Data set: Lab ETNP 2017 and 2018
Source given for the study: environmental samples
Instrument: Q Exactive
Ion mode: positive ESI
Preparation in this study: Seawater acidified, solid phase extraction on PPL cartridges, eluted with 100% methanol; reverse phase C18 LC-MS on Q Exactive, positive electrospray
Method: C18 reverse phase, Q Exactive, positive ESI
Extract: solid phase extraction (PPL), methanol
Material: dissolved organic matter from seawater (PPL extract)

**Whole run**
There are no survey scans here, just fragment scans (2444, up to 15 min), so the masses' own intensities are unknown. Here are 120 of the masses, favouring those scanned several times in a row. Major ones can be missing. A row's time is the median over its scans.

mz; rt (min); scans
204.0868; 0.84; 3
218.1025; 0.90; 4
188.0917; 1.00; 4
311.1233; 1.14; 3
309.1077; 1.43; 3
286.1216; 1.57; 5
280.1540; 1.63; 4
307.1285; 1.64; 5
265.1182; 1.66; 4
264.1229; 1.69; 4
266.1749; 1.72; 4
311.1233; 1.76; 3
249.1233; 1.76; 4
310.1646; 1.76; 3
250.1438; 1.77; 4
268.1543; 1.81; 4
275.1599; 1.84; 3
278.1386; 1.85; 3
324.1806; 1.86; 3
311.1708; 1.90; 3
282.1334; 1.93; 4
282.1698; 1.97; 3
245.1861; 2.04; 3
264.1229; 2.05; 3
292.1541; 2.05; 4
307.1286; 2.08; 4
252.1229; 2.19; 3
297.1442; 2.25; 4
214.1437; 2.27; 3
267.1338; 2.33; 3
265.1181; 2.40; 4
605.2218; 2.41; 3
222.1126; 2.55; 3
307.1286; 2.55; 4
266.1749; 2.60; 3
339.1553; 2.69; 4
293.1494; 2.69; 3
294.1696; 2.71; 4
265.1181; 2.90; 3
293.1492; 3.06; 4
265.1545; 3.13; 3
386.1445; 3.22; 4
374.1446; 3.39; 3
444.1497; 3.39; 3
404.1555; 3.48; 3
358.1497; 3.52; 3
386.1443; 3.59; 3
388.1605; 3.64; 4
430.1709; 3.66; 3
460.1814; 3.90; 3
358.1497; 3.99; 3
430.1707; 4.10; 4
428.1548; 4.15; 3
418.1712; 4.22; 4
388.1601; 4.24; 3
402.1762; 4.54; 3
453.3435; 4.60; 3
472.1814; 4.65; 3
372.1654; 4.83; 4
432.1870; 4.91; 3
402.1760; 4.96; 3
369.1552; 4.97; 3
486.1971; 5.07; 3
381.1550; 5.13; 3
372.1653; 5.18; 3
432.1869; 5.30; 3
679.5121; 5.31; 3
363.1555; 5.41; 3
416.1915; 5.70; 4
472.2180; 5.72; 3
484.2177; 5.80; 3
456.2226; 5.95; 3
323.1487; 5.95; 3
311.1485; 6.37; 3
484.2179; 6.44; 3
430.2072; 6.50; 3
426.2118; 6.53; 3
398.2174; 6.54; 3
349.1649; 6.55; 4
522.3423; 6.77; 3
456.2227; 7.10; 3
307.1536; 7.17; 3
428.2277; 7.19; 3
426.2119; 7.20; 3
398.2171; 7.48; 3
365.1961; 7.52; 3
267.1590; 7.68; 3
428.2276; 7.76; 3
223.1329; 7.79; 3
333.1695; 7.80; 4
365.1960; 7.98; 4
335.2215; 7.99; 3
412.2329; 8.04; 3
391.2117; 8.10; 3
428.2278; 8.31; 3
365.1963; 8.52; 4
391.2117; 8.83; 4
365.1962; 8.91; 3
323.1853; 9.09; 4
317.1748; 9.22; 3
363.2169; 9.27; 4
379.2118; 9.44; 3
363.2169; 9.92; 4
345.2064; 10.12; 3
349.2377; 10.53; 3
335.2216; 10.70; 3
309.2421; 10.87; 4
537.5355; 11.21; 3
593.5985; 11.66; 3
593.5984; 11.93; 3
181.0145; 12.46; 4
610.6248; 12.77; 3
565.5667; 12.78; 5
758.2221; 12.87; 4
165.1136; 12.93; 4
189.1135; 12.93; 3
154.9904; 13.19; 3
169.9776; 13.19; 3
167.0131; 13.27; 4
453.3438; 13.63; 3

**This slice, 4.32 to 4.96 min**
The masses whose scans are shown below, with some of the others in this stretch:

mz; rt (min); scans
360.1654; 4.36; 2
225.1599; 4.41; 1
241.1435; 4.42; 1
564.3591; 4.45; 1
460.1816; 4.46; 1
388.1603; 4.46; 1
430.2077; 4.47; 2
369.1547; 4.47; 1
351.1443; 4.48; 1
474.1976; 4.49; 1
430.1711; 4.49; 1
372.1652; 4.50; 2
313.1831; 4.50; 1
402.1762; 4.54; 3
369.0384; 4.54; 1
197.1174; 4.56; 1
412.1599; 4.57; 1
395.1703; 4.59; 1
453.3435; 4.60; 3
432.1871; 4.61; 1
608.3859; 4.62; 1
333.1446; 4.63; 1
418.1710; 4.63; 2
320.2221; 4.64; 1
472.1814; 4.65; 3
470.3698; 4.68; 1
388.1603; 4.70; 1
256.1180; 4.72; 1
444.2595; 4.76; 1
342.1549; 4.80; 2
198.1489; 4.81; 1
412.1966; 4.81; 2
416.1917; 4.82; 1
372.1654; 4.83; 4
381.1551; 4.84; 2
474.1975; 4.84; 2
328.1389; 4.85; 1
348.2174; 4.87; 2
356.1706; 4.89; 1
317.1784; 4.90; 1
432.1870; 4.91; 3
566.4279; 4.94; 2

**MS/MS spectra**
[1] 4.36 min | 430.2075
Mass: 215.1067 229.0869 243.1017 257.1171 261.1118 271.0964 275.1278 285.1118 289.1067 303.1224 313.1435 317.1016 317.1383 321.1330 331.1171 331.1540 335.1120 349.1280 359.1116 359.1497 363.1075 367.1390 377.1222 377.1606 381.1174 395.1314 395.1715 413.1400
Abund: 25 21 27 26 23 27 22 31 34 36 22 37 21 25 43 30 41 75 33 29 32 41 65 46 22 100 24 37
Fragments: 377.1606 C20H25O7+, 349.1280 C18H21O7+. Likely formula C20H28O9 ([M+NH4]+, ion C20H32NO9+). Confidence 0.75.

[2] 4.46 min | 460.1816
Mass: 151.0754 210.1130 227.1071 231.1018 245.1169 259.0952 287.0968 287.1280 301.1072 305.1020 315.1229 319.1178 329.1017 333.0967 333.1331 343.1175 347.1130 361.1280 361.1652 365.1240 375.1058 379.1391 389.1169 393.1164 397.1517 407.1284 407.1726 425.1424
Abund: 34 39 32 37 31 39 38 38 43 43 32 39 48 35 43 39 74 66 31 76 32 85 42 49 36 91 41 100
Fragment formulas: 379.1391 C19H23O8+, 365.1240 C18H21O8+. The ion is C20H30NO11+. Confidence 0.99.

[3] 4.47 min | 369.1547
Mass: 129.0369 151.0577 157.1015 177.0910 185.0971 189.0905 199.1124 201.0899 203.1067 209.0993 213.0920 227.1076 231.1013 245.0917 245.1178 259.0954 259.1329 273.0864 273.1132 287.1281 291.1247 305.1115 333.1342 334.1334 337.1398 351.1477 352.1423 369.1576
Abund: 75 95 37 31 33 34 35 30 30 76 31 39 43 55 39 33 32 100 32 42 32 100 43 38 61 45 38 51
Neutral losses: 2 H2O to 333.1342, C6H12O6 to 189.0905. Best ion formula, uncertain: C18H25O8+. Another ion of the same compound would help confirm this.

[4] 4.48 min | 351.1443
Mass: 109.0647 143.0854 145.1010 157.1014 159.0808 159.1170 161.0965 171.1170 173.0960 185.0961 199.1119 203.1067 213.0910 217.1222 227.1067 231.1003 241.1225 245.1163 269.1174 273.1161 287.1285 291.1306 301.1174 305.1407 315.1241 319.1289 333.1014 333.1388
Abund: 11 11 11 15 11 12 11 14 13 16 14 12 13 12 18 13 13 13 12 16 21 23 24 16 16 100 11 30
Neutral losses: 2 H2O to 315.1241, CH2O2 + H2O to 287.1285. Fragments with one fitting formula: 171.1170 C13H15+, 159.1170 C12H15+, 143.0854 C11H11+, 109.0647 C7H9O+.

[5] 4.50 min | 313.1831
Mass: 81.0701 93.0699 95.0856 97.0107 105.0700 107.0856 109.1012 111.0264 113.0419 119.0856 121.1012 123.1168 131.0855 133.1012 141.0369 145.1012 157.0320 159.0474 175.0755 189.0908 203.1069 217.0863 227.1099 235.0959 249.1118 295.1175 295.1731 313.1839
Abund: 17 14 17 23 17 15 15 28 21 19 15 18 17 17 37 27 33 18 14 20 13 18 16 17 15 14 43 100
Neutral losses: H2O to 295.1731. Best ion formula, uncertain: C17H29O3S+. This scan alone may not settle the call. Confidence 0.81.

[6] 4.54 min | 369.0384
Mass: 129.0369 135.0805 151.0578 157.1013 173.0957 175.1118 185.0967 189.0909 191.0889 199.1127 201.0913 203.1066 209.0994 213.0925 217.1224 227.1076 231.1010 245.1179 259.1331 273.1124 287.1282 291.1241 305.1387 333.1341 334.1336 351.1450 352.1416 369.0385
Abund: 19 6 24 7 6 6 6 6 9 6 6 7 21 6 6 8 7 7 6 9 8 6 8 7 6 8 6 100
Tentative formulas, best first: C16H18O4PS2+, score 0.38.

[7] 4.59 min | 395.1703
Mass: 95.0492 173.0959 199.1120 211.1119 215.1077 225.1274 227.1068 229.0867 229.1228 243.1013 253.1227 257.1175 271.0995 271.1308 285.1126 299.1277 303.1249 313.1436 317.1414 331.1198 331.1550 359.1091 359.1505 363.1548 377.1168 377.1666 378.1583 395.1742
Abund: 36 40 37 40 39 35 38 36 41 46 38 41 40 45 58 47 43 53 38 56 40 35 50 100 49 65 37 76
Neutral losses: CH2O2 + H2O to 331.1550, C6H12O6 to 215.1077. Fragment formulas: 313.1436 C19H21O4+, 299.1277 C18H19O4+, 285.1126 C17H17O4+, 243.1013 C15H15O3+. Likely formula C20H26O8 ([M+H]+, ion C20H27O8+). Confidence 0.91.

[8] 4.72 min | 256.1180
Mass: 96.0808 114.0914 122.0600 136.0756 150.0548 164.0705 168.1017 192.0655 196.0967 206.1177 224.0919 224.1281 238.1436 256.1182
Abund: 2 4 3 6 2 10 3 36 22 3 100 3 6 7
Peaks explained: 224.0919 C11H14NO4+, 192.0655 C10H10NO3+. Likely formula C12H17NO5 ([M+H]+, ion C12H18NO5+). Confidence 0.94.
Candidates for C12H17NO5 [M+H]+, with the chance of each:
COC(=O)CCC1(C)C=C(CC(=O)OC)NC1=O: 8%
COC(=O)C=C1CNC(=O)C1(C)CCC(=O)OC: 6%
COC(=O)CCC1C(=O)NC2(C)OC(=O)CC12C: 4%
something else: 82%

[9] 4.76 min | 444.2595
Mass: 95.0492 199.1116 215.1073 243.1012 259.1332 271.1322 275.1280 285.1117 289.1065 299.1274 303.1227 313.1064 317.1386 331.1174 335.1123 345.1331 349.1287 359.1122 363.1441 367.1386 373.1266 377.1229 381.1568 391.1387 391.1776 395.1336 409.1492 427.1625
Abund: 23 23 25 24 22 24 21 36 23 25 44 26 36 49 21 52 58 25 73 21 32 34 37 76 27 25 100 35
Fragments with one fitting formula: 95.0492 C6H7O+.

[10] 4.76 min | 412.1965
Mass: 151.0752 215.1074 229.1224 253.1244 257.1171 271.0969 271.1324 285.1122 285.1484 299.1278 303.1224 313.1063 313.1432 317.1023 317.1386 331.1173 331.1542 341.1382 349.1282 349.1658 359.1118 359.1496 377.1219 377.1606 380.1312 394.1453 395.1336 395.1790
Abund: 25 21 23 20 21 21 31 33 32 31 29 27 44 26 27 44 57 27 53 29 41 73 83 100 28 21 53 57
Likely formula C20H26O8 ([M+NH4]+, ion C20H30NO8+). Confidence 0.95.

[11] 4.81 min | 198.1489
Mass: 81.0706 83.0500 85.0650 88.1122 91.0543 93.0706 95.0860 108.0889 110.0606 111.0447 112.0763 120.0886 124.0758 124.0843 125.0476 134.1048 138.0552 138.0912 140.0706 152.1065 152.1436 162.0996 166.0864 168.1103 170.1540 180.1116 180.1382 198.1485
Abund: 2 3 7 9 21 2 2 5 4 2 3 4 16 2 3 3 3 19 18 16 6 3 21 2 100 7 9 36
Peaks explained: 170.1540 C10H20NO+, 140.0706 C7H10NO2+, 138.0912 C8H12NO+, 91.0543 C7H7+. The ion is C11H20NO2+. Confidence 1.00.

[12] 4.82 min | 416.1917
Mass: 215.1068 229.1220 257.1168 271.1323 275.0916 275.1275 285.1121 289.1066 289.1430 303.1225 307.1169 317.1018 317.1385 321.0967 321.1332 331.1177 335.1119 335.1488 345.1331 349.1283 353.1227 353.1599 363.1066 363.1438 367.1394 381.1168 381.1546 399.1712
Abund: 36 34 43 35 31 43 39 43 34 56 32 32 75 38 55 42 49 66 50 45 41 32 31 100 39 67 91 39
Assigned ions: 381.1546 C19H25O8+, 363.1438 C19H23O7+, 335.1488 C18H23O6+, 317.1385 C18H21O5+. Likely formula C19H26O9 ([M+NH4]+, ion C19H30NO9+). Confidence 0.98.

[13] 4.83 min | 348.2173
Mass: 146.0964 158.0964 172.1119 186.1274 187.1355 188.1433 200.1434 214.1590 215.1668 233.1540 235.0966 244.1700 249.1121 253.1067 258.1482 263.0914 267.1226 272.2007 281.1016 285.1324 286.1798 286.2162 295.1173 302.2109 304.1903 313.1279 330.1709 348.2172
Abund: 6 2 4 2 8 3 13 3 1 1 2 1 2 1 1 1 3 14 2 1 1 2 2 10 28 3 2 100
Fragment formulas: 304.1903 C18H26NO3+, 302.2109 C19H28NO2+, 272.2007 C18H26NO+, 200.1434 C14H18N+, 172.1119 C12H14N+, 146.0964 C10H12N+. Likely formula C20H29NO4 ([M+H]+, ion C20H30NO4+). Confidence 0.71.

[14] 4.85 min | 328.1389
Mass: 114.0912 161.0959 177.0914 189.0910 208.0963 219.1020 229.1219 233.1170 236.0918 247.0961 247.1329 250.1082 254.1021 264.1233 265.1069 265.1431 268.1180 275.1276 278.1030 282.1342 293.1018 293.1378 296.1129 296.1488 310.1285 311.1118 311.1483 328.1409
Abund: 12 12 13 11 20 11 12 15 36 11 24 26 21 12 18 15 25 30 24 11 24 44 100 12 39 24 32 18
Assigned ions: 310.1285 C15H20NO6+, 296.1129 C14H18NO6+, 236.0918 C12H14NO4+. The ion is C15H22NO7+. Confidence 1.00.

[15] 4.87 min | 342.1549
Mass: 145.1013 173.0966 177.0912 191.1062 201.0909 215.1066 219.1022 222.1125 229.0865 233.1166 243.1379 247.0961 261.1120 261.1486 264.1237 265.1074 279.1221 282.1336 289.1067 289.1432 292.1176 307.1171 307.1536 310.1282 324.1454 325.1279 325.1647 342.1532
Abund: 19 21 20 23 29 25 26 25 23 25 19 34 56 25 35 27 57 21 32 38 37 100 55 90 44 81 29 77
Assigned product ions: 310.1282 C15H20NO6+, 307.1171 C16H19O6+. The ion is C16H24NO7+. Confidence 1.00.

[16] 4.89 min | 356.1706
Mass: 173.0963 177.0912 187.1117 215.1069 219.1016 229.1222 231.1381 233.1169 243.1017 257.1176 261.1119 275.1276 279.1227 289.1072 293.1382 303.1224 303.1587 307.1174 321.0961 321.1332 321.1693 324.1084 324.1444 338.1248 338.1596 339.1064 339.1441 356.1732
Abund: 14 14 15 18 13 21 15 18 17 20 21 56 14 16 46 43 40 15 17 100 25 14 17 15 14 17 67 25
Fragment formulas: 339.1441 C17H23O7+, 321.1332 C17H21O6+. The ion is C17H26NO7+. Confidence 1.00.

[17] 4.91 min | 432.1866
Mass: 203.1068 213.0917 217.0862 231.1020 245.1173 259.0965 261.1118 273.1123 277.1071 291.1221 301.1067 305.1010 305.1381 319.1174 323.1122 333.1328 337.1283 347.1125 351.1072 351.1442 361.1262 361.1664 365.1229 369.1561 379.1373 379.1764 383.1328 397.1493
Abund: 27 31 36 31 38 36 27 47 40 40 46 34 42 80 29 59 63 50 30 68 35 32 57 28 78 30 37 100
Assigned ions: 397.1493 C19H25O9+, 319.1174 C17H19O6+. Likely formula C19H26O10 ([M+NH4]+, ion C19H30NO10+). Confidence 0.91.

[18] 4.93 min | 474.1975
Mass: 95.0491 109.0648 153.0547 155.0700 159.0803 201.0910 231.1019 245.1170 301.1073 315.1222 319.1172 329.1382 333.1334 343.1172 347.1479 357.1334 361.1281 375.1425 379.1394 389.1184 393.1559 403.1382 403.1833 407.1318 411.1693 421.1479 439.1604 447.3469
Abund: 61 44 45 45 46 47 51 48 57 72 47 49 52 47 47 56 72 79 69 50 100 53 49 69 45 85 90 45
The ion is C21H32NO11+. Confidence 0.95.

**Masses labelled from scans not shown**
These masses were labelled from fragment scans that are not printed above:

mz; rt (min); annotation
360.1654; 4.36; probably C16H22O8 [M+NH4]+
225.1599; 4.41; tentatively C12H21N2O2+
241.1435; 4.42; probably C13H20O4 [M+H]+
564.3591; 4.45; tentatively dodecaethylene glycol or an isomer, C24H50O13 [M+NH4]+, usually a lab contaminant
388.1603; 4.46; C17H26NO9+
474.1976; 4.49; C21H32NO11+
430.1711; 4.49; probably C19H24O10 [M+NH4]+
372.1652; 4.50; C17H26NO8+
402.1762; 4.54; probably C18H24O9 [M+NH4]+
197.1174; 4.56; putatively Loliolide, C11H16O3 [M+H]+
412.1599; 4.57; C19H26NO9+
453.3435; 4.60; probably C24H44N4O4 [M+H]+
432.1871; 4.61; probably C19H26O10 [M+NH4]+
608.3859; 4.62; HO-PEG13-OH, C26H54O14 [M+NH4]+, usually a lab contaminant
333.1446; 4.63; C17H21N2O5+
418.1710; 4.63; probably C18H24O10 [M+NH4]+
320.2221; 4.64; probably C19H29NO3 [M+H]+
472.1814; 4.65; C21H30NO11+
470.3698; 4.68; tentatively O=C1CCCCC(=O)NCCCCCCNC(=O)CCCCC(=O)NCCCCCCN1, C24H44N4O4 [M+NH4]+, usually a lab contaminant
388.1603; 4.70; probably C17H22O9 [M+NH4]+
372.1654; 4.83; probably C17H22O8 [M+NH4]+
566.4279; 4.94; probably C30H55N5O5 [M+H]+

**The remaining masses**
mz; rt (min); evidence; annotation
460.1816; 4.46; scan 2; C20H30NO11+
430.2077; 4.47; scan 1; probably C20H28O9 [M+NH4]+
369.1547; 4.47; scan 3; tentatively C18H25O8+
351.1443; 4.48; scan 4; unknown
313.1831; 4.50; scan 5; tentatively C17H29O3S+
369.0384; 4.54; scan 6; unknown
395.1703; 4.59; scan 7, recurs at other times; probably C20H26O8 [M+H]+ (perhaps background, or a peak's tail)
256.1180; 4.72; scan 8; probably C12H17NO5 [M+H]+
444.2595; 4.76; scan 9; unknown
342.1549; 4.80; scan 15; C16H24NO7+
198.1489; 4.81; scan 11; C11H20NO2+
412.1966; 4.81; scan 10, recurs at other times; probably C20H26O8 [M+NH4]+ (perhaps background, or a peak's tail)
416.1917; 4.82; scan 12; probably C19H26O9 [M+NH4]+
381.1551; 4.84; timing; probably [M+H-H2O]+ of the molecule that gives 416.1917 (C19H26O9)
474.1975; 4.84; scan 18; C21H32NO11+
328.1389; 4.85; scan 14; C15H22NO7+
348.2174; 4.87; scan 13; probably C20H29NO4 [M+H]+
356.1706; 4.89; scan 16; C17H26NO7+
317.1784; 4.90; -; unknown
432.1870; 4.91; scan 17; probably C19H26O10 [M+NH4]+

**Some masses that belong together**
- At 4.82 min, 2 masses probably come from one molecule, C19H26O9: 416.1917 [M+NH4]+ and 381.1551 [M+H-H2O]+.